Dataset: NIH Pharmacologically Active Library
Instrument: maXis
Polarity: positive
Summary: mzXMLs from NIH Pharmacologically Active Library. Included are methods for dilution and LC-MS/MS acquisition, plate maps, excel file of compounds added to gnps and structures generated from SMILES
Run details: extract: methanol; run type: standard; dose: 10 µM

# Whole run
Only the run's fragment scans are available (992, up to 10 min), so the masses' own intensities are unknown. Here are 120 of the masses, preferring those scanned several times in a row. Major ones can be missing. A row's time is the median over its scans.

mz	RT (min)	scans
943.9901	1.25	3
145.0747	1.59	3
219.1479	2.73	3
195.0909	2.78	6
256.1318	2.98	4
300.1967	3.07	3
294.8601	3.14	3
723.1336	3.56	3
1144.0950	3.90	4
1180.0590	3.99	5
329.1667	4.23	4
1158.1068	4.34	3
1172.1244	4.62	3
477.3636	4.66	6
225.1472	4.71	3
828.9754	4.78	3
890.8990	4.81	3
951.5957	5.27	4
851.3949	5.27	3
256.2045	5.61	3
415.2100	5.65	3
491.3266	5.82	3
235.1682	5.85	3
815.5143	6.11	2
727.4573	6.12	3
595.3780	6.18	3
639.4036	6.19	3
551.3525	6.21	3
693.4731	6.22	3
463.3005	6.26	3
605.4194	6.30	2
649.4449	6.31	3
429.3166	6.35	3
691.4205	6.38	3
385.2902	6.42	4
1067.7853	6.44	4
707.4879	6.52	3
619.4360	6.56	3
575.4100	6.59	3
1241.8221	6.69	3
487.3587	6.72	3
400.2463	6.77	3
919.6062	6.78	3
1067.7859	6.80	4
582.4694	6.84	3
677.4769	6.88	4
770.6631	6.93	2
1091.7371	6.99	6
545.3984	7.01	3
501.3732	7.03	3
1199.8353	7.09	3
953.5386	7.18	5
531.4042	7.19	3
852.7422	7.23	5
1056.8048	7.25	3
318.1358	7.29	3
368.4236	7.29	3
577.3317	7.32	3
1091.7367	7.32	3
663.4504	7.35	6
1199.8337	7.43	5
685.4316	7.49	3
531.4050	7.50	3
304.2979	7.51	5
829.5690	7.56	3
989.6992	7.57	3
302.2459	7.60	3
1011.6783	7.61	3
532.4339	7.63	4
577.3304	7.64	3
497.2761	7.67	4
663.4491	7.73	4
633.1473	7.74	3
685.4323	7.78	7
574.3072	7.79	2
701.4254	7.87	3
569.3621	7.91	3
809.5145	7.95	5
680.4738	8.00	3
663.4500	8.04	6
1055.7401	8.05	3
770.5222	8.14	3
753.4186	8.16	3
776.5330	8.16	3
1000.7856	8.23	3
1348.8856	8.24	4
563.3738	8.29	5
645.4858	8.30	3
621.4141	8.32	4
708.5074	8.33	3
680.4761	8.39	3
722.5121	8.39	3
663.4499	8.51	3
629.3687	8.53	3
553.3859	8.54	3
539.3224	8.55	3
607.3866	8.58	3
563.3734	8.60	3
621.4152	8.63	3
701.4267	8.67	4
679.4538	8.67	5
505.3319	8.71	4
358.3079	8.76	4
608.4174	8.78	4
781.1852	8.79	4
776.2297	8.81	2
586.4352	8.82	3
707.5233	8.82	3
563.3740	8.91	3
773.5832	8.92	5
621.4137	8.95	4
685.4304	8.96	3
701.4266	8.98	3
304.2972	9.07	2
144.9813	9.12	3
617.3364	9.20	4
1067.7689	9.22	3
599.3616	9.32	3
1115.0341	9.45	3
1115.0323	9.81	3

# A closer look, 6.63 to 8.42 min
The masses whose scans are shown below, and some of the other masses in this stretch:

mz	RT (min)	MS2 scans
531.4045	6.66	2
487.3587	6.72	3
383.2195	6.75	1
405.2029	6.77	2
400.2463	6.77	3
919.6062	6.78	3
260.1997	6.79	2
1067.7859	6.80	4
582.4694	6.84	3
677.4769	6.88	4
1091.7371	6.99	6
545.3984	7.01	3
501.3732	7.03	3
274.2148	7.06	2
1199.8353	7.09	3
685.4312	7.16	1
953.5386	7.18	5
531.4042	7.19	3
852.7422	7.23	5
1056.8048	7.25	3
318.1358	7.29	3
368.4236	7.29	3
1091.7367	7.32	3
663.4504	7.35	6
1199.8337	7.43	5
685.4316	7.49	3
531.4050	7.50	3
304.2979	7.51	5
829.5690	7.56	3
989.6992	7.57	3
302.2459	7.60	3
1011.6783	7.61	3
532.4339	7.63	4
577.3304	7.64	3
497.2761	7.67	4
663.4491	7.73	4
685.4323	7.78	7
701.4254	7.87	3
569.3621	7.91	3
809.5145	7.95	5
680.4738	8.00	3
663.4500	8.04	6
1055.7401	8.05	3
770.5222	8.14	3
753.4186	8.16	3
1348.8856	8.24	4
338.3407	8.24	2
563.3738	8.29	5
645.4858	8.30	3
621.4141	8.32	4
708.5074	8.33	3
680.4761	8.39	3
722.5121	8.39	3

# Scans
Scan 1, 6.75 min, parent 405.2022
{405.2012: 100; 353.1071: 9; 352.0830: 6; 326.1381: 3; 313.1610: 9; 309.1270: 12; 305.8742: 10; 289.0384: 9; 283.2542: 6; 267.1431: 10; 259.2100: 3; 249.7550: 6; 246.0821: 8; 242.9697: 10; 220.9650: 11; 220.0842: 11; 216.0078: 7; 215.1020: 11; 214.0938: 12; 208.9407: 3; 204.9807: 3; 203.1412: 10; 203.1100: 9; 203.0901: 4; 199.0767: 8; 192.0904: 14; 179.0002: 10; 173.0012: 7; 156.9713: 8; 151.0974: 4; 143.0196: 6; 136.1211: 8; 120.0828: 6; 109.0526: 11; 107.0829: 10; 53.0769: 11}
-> Tentative composition C24H30NaO4+. This ion alone may not settle the call.

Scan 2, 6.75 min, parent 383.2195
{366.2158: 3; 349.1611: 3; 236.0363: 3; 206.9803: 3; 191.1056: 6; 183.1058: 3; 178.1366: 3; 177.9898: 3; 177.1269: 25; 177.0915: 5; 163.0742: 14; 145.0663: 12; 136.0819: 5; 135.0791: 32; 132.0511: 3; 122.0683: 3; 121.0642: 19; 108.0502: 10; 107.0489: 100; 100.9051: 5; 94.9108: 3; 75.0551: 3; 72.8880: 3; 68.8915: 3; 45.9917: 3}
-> Best structure, with high confidence: Hexestrol dipropionate, CCC(=O)Oc1ccc(C(CC)C(CC)c2ccc(OC(=O)CC)cc2)cc1 (C24H30O4, [M+H]+).
Chance of each structure for C24H30O4 [M+H]+:
- Hexestrol dipropionate, CCC(=O)Oc1ccc(C(CC)C(CC)c2ccc(OC(=O)CC)cc2)cc1 (1.00)
- none of these (0.00)
Peak formulas, by exact mass:
- 191.1056 C12H15O2+ from *C(CC)c1ccc(OC(=O)CC)cc1
- 177.1269 C12H17O+
- 177.0915 C11H13O2+
- 163.0742 C10H11O2+
- 145.0663 C10H9O+
- 135.0791 C9H11O+
- 121.0642 C8H9O+
- 107.0489 C7H7O+

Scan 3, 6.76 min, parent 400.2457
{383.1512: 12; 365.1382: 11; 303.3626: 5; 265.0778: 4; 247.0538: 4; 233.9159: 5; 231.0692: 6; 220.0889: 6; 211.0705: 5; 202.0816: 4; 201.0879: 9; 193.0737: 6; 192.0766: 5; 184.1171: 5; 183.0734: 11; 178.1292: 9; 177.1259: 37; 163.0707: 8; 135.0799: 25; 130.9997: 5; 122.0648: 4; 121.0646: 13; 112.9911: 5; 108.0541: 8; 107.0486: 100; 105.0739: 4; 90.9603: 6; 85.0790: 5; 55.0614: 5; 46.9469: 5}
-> Elutes with scan 2, and together they fit one molecule, C24H30O4, as [M+H]+ there and [M+NH4]+ here. Tentatively Hexestrol dipropionate, CCC(=O)Oc1ccc(C(CC)C(CC)c2ccc(OC(=O)CC)cc2)cc1 (C24H30O4, [M+NH4]+).
Chance of each structure for C24H30O4 [M+NH4]+:
- Hexestrol dipropionate, CCC(=O)Oc1ccc(C(CC)C(CC)c2ccc(OC(=O)CC)cc2)cc1 (0.60)
- none of these (0.40)
Peak formulas, by exact mass:
- 177.1259 C12H17O+
- 135.0799 C9H11O+
- 121.0646 C8H9O+
- 107.0486 C7H7O+

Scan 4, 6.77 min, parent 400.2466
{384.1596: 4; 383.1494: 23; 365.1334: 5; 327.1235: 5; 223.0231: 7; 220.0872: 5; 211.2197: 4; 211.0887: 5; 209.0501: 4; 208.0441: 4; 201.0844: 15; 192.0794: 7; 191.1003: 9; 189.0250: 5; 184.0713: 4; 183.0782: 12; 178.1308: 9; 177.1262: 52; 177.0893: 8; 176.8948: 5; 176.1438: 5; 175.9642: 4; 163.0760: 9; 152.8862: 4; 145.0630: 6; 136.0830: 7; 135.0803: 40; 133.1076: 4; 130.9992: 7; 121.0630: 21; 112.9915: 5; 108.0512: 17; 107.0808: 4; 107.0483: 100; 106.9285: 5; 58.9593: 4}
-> Comes out with scan 2, and together they fit one molecule, C24H30O4, as [M+H]+ there and [M+NH4]+ here. Tentatively Hexestrol dipropionate, CCC(=O)Oc1ccc(C(CC)C(CC)c2ccc(OC(=O)CC)cc2)cc1 (C24H30O4, [M+NH4]+).
Chance of each structure for C24H30O4 [M+NH4]+:
- Hexestrol dipropionate, CCC(=O)Oc1ccc(C(CC)C(CC)c2ccc(OC(=O)CC)cc2)cc1 (0.59)
- none of these (0.41)
Peak formulas, by exact mass:
- 192.0794 C14H10N+
- 183.0782 C13H11O+
- 177.1262 C12H17O+
- 177.0893 C11H13O2+
- 176.1438 C12H18N+
- 163.0760 C10H11O2+
- 145.0630 C10H9O+
- 135.0803 C9H11O+
- 121.0630 C8H9O+
- 107.0483 C7H7O+

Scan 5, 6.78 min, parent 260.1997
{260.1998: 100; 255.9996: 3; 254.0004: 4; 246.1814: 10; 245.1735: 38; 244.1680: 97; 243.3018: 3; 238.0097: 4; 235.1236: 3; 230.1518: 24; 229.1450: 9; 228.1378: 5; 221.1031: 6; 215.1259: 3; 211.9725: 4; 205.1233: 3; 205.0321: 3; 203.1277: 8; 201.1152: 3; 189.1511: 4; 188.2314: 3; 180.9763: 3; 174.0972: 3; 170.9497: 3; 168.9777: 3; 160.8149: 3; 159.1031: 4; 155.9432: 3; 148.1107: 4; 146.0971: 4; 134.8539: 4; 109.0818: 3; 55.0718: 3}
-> Tentative composition C17H26NO+. A better scan would help confirm this.
Peak formulas, by exact mass:
- 260.1998 precursor
- 244.1680 C16H22NO+ (loss of CH4)
- 230.1518 C15H20NO+ (loss of C2H6)

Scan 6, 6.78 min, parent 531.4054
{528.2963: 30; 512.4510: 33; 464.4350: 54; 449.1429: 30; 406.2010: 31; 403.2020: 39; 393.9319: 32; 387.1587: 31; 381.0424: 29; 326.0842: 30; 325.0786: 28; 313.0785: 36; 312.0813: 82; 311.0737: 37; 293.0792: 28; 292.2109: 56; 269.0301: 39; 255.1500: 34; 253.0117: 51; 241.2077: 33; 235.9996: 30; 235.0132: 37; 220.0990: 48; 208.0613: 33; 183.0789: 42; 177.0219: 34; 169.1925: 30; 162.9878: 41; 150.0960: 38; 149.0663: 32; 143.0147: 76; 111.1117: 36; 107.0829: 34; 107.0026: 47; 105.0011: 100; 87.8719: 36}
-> Tentative composition C30H59O5S+. A better scan would help confirm this. Much of the strong signal is not assigned to this ion.

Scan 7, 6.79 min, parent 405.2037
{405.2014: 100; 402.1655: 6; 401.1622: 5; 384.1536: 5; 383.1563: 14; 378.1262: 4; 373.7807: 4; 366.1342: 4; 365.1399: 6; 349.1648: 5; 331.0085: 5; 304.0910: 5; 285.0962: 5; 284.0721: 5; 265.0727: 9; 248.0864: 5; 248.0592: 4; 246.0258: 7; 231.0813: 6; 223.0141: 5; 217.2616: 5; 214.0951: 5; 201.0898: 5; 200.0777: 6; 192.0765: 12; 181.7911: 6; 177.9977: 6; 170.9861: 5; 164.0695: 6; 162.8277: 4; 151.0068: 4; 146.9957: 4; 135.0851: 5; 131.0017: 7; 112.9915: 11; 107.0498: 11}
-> Appears at about the same time as scan 2, and together they fit one molecule, C24H30O4, as [M+H]+ there and [M+Na]+ here. The ion is then C24H30NaO4+.

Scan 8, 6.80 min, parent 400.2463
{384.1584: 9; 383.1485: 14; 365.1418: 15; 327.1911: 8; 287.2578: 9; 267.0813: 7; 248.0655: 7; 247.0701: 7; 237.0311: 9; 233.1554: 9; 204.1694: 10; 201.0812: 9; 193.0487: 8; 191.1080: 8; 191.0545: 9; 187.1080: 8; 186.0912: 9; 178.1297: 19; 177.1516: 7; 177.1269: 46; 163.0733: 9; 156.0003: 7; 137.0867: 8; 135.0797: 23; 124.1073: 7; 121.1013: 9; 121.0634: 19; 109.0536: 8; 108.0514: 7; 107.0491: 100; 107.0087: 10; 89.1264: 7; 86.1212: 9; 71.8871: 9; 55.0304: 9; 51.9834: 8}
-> Comes out with scan 2, and the two masses fit one molecule, C24H30O4, as [M+H]+ there and [M+NH4]+ here. Likely Hexestrol dipropionate, CCC(=O)Oc1ccc(C(CC)C(CC)c2ccc(OC(=O)CC)cc2)cc1 (C24H30O4, [M+NH4]+).
Chance of each structure for C24H30O4 [M+NH4]+:
- Hexestrol dipropionate, CCC(=O)Oc1ccc(C(CC)C(CC)c2ccc(OC(=O)CC)cc2)cc1 (0.83)
- none of these (0.17)
Peak formulas, by exact mass:
- 327.1911 C21H27O3+ from *Oc1ccc(C(CC)C(CC)c2ccc(OC(=O)CC)cc2)cc1
- 233.1554 C15H21O2+ from *C(CC)C(CC)c1ccc(OC(=O)CC)cc1
- 193.0487 C10H9O4+
- 191.1080 C12H15O2+ from *C(CC)c1ccc(OC(=O)CC)cc1
- 186.0912 C12H12NO+
- 177.1269 C12H17O+
- 163.0733 C10H11O2+
- 135.0797 C9H11O+
- 121.1013 C9H13+
- 121.0634 C8H9O+
- 107.0491 C7H7O+

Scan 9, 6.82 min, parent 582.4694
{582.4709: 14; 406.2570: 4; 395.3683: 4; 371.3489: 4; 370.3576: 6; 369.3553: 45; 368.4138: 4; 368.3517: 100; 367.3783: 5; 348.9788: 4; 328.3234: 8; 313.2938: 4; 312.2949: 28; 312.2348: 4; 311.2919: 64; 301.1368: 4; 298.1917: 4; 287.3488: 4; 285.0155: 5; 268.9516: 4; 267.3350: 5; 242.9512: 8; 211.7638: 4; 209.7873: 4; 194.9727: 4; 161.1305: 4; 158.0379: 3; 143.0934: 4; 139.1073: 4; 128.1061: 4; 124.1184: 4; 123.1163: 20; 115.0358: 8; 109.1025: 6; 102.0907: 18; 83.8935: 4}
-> Tentative composition C34H64NO6+. A better scan would help confirm this.
Peak formulas, by exact mass:
- 582.4709 precursor
- 371.3489 C23H47O3+
- 368.3517 C23H46NO2+
- 328.3234 C20H42NO2+
- 312.2348 C21H30NO+
- 311.2919 C20H39O2+
- 161.1305 C12H17+
- 123.1163 C9H15+
- 109.1025 C8H13+
- 102.0907 C5H12NO+

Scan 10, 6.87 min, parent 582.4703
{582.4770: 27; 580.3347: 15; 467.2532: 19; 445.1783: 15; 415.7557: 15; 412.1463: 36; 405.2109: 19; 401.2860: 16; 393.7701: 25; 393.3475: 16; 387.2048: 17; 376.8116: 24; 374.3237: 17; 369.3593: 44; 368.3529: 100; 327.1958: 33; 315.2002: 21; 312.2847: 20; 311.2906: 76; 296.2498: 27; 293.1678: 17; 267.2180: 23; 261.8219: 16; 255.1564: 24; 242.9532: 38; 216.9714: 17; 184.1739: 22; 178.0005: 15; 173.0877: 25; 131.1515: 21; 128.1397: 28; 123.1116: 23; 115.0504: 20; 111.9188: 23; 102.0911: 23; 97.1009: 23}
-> Tentative composition C34H64NO6+. A better scan would help confirm this. Much of the strong signal is not assigned to this ion.

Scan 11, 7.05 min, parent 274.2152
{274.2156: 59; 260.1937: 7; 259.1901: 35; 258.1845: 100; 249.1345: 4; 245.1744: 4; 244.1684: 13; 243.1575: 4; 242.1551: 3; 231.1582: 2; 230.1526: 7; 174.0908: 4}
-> Likely formula C18H27NO ([M+H]+, ion C18H28NO+). A better scan would help confirm this.
Chance of each structure for C18H27NO [M+H]+:
- 5,7-ditert-butyl-2-propan-2-yl-1,3-benzoxazole, CC(C)c1nc2cc(C(C)(C)C)cc(C(C)(C)C)c2o1 (0.22)
- CC(C)(C)c1cc(C2=NCCC2)cc(C(C)(C)C)c1O (in silico) (0.10)
- 4,7-ditert-butyl-5-propan-2-ylfuro[2,3-c]pyridine, CC(C)c1nc(C(C)(C)C)c2occc2c1C(C)(C)C (0.03)
- none of these (0.65)
Peak formulas, by exact mass:
- 274.2156 precursor
- 258.1845 C17H24NO+ (loss of CH4)
- 244.1684 C16H22NO+ (loss of C2H6)
- 230.1526 C15H20NO+ (loss of C3H8)

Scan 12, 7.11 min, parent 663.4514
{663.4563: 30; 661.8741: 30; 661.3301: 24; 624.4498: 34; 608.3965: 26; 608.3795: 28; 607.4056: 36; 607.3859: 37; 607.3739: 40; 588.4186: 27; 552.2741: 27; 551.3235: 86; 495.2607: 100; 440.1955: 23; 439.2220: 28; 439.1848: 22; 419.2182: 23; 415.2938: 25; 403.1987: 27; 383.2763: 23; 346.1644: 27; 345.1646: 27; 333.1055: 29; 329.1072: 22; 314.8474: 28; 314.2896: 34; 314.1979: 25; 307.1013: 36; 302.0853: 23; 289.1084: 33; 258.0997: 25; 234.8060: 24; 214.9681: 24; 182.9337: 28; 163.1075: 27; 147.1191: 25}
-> The ion is C42H64O4P+. A better scan would help confirm this.

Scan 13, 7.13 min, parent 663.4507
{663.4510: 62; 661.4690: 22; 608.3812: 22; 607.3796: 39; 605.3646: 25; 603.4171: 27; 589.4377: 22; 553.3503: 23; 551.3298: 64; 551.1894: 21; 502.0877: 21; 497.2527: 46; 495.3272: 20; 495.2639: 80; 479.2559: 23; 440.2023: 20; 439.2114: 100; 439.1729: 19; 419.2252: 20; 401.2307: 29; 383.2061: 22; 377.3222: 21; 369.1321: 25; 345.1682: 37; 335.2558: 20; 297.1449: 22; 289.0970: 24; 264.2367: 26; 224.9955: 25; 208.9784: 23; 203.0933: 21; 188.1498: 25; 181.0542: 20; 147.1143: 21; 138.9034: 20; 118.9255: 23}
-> Tentative composition C42H64O4P+. A better scan would help confirm this. Much of the strong signal is not assigned to this ion.

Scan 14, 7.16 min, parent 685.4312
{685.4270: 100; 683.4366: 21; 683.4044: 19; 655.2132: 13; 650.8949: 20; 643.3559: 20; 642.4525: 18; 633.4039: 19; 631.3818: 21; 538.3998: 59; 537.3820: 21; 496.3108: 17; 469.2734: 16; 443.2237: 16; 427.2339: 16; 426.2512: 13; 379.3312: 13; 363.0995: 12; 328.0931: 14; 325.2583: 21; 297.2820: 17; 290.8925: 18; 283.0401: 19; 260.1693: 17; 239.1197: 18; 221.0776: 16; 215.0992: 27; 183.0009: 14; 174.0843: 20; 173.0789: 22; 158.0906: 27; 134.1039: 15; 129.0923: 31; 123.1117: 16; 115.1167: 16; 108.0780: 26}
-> Tentative composition C42H63NaO4P+. This ion alone may not settle the call.

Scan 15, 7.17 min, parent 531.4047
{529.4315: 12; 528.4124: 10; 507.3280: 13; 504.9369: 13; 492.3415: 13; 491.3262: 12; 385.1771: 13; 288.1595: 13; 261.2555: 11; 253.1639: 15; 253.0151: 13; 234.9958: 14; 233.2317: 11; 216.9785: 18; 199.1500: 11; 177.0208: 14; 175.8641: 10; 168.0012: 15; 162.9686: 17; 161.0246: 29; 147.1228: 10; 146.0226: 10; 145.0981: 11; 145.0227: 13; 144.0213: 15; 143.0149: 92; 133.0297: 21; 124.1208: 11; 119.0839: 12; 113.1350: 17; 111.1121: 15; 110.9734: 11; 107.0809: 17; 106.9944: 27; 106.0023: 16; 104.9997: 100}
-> Tentative composition C30H59O5S+.
Chance of each structure for C30H58O5S [M+H]+:
- Didodecyl 3,3'-sulphinylbispropionate, CCCCCCCCCCCCOC(=O)CC[S+]([O-])CCC(=O)OCCCCCCCCCCCC (0.44)
- none of these (0.56)
Peak formulas, by exact mass:
- 261.2555 C19H33+
- 253.1639 C15H25OS+
- 199.1500 C12H23S+
- 177.0208 C6H9O4S+
- 143.0149 C6H7O2S+
- 119.0839 C9H11+
- 110.9734 CH3O4S+
- 104.9997 C3H5O2S+

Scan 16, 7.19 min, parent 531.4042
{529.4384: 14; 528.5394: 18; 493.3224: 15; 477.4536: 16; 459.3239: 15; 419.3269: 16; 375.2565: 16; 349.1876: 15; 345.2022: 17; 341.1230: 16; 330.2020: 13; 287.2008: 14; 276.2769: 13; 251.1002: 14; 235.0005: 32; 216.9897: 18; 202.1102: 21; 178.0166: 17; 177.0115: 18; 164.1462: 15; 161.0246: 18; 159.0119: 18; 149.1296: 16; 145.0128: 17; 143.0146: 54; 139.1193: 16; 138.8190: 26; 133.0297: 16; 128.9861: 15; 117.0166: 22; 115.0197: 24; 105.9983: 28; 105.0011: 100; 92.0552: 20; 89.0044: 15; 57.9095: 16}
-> Tentative composition C30H59O5S+. A better scan would help confirm this. Much of the strong signal is not assigned to this ion.

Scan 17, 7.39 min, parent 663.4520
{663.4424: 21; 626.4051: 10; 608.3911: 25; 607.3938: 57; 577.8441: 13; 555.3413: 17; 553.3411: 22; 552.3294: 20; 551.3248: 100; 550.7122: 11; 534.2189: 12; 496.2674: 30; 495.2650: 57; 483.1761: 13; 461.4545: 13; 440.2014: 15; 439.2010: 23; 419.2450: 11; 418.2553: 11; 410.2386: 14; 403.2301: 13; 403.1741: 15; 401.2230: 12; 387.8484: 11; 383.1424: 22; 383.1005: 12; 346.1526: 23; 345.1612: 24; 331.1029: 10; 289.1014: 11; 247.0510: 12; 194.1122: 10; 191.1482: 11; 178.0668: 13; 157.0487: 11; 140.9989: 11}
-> [M+H]+ of C42H63O4P; a weak lead is Tris(2,4-di-tert-butylphenyl)phosphate, CC(C)(C)c1ccc(OP(=O)(Oc2ccc(C(C)(C)C)cc2C(C)(C)C)Oc2ccc(C(C)(C)C)cc2C(C)(C)C)c(C(C)(C)C)c1 or something close to it.
Chance of each structure for C42H63O4P [M+H]+:
- Tris(2,4-di-tert-butylphenyl)phosphate, CC(C)(C)c1ccc(OP(=O)(Oc2ccc(C(C)(C)C)cc2C(C)(C)C)Oc2ccc(C(C)(C)C)cc2C(C)(C)C)c(C(C)(C)C)c1 (0.43)
- tris(2,6-ditert-butylphenyl) phosphate, CC(C)(C)c1cccc(C(C)(C)C)c1OP(=O)(Oc1c(C(C)(C)C)cccc1C(C)(C)C)Oc1c(C(C)(C)C)cccc1C(C)(C)C (0.08)
- tris(2,5-ditert-butylphenyl) phosphate, CC(C)(C)c1ccc(C(C)(C)C)c(OP(=O)(Oc2cc(C(C)(C)C)ccc2C(C)(C)C)Oc2cc(C(C)(C)C)ccc2C(C)(C)C)c1 (0.04)
- none of these (0.45)
Peak formulas, by exact mass:
- 607.3938 C38H56O4P+ (loss of C4H8)
- 553.3411 C34H50O4P+ (loss of C8H14)
- 551.3248 C34H48O4P+ (loss of C8H16)
- 495.2650 C30H40O4P+ (loss of C12H24)
- 439.2010 C26H32O4P+
- 401.2230 C24H34O3P+
- 383.1424 C22H24O4P+

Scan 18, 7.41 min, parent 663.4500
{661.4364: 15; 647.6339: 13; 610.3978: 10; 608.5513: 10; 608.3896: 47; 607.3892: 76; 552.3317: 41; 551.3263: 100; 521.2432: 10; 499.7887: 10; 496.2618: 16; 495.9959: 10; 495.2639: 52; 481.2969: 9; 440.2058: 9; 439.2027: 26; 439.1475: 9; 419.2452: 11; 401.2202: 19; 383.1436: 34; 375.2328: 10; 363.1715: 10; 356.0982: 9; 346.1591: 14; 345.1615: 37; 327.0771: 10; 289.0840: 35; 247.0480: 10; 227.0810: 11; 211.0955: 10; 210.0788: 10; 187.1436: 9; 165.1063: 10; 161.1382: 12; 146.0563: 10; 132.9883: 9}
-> [M+H]+ of C42H63O4P; a weak lead is Tris(2,4-di-tert-butylphenyl)phosphate, CC(C)(C)c1ccc(OP(=O)(Oc2ccc(C(C)(C)C)cc2C(C)(C)C)Oc2ccc(C(C)(C)C)cc2C(C)(C)C)c(C(C)(C)C)c1 or something close to it.
Chance of each structure for C42H63O4P [M+H]+:
- Tris(2,4-di-tert-butylphenyl)phosphate, CC(C)(C)c1ccc(OP(=O)(Oc2ccc(C(C)(C)C)cc2C(C)(C)C)Oc2ccc(C(C)(C)C)cc2C(C)(C)C)c(C(C)(C)C)c1 (0.43)
- tris(2,6-ditert-butylphenyl) phosphate, CC(C)(C)c1cccc(C(C)(C)C)c1OP(=O)(Oc1c(C(C)(C)C)cccc1C(C)(C)C)Oc1c(C(C)(C)C)cccc1C(C)(C)C (0.06)
- none of these (0.51)
Peak formulas, by exact mass:
- 607.3892 C38H56O4P+ (loss of C4H8)
- 551.3263 C34H48O4P+ (loss of C8H16)
- 495.2639 C30H40O4P+ (loss of C12H24)
- 439.2027 C26H32O4P+
- 401.2202 C24H34O3P+
- 383.1436 C22H24O4P+
- 227.0810 C11H16O3P+

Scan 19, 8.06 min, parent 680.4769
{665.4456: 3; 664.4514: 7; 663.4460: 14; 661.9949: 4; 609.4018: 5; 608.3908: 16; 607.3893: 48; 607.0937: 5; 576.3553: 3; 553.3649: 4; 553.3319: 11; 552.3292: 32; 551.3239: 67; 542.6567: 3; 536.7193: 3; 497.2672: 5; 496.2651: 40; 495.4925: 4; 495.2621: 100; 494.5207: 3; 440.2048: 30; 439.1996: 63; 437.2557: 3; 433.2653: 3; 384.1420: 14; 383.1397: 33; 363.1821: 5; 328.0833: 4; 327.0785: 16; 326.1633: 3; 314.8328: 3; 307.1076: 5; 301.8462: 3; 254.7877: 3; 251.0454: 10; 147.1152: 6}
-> The ion is C42H67NO4P+.
Peak formulas, by exact mass:
- 664.4514 C41H63NO4P+ (loss of CH4)
- 663.4460 C42H64O4P+ (loss of NH3)
- 609.4018 C38H58O4P+ (loss of C4H9N)
- 607.3893 C38H56O4P+ (loss of C4H11N)
- 551.3239 C34H48O4P+ (loss of C8H19N)
- 495.2621 C30H40O4P+ (loss of C12H27N)
- 439.1996 C26H32O4P+
- 383.1397 C22H24O4P+
- 147.1152 C11H15+

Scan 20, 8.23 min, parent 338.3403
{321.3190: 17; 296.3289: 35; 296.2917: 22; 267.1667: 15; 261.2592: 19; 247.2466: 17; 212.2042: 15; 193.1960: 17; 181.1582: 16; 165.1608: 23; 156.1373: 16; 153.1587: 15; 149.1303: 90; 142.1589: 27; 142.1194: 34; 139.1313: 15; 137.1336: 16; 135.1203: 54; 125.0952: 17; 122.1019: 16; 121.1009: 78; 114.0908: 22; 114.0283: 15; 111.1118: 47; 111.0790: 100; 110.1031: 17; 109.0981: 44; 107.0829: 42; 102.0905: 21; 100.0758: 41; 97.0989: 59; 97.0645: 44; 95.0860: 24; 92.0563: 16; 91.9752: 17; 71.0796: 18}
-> The ion is C22H44NO+.
Peak formulas, by exact mass:
- 296.3289 C20H42N+ (loss of C2H2O)
- 296.2917 C19H38NO+ (loss of C3H6)
- 261.2592 C19H33+
- 193.1960 C14H25+ (loss of C8H19NO)
- 181.1582 C12H21O+ (loss of C10H23N)
- 156.1373 C9H18NO+ (loss of C13H26)
- 149.1303 C11H17+
- 142.1589 C9H20N+ (loss of C13H24O)
- 137.1336 C10H17+
- 125.0952 C8H13O+
- 121.1009 C9H13+
- 114.0908 C6H12NO+
- 111.0790 C7H11O+
- 102.0905 C5H12NO+
- 100.0758 C5H10NO+
- 97.0645 C6H9O+
- 95.0860 C7H11+

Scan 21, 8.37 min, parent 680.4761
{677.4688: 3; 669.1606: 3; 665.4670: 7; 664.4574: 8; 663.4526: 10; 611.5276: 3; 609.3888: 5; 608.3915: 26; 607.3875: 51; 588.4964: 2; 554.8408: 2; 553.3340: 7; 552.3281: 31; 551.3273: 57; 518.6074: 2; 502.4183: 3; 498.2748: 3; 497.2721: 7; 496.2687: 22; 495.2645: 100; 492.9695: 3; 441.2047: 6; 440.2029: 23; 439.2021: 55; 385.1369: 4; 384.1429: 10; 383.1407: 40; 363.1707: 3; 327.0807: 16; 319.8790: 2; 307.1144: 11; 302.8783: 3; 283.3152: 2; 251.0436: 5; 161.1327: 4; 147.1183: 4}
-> The ion is C42H67NO4P+.
Peak formulas, by exact mass:
- 663.4526 C42H64O4P+ (loss of NH3)
- 608.3915 C37H55NO4P+ (loss of C5H12)
- 607.3875 C38H56O4P+ (loss of C4H11N)
- 552.3281 C33H47NO4P+ (loss of C9H20)
- 551.3273 C34H48O4P+ (loss of C8H19N)
- 495.2645 C30H40O4P+ (loss of C12H27N)
- 439.2021 C26H32O4P+
- 383.1407 C22H24O4P+
- 307.1144 C23H15O+
- 251.0436 C12H12O4P+

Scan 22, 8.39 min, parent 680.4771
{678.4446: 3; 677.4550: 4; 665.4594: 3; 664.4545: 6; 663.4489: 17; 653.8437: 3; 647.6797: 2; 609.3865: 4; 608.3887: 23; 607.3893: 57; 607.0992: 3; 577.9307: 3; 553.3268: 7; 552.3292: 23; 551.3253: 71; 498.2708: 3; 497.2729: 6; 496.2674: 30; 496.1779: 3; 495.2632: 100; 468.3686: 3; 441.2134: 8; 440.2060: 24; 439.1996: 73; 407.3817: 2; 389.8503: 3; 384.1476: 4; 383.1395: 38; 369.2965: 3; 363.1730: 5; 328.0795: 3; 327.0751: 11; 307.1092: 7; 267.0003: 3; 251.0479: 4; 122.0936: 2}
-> The ion is C42H67NO4P+. Likely class: Organic phosphoric acids and derivatives.
Peak formulas, by exact mass:
- 663.4489 C42H64O4P+ (loss of NH3)
- 608.3887 C37H55NO4P+ (loss of C5H12)
- 607.3893 C38H56O4P+ (loss of C4H11N)
- 551.3253 C34H48O4P+ (loss of C8H19N)
- 495.2632 C30H40O4P+ (loss of C12H27N)
- 441.2134 C26H34O4P+
- 439.1996 C26H32O4P+
- 383.1395 C22H24O4P+
- 327.0751 C18H16O4P+

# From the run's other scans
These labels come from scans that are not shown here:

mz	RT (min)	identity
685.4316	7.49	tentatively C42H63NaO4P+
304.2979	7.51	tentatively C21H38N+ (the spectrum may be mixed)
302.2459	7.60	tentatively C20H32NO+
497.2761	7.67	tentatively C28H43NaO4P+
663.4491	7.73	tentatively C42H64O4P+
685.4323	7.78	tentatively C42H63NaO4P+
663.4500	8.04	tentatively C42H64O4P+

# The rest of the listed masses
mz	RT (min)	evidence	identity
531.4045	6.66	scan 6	tentatively C30H59O5S+ (the spectrum may be mixed)
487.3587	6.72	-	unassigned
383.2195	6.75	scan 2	Hexestrol dipropionate, C24H30O4 [M+H]+
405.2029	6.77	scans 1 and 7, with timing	probably [M+Na]+ of the molecule that gives 383.2195 (Hexestrol dipropionate)
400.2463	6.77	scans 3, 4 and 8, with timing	probably [M+NH4]+ of the molecule that gives 383.2195 (Hexestrol dipropionate)
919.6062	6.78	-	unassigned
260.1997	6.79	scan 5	tentatively C17H26NO+
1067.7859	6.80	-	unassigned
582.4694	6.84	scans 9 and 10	tentatively C34H64NO6+
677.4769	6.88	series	likely a PEG-type polymer or detergent, in a series 44.026 Da apart in neutral mass
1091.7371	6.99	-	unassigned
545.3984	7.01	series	likely a PEG-type polymer or detergent, in a series 44.026 Da apart in neutral mass
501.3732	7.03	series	likely a PEG-type polymer or detergent, in a series 44.026 Da apart in neutral mass
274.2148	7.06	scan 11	probably C18H27NO [M+H]+
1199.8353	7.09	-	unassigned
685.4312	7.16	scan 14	tentatively C42H63NaO4P+
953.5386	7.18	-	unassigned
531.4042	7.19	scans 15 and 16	tentatively C30H59O5S+
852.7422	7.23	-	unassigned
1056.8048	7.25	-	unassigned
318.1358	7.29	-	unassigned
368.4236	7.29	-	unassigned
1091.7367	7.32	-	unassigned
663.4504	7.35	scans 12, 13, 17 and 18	tentatively Tris(2,4-di-tert-butylphenyl)phosphate or an isomer, C42H63O4P [M+H]+, usually a lab contaminant
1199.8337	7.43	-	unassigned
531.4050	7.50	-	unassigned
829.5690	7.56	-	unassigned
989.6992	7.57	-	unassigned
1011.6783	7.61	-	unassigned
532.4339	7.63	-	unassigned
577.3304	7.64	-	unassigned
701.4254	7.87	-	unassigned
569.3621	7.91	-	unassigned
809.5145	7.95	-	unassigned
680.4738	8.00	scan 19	C42H67NO4P+
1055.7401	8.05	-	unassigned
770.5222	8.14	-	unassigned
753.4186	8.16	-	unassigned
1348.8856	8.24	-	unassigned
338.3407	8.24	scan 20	C22H44NO+
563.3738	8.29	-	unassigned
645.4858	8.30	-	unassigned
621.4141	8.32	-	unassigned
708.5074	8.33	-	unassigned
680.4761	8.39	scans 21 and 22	C42H67NO4P+
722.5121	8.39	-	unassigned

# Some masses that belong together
- At 6.75 min, 3 masses probably come from one molecule, Hexestrol dipropionate (C24H30O4): 383.2195 [M+H]+, 405.2029 [M+Na]+ and 400.2463 [M+NH4]+.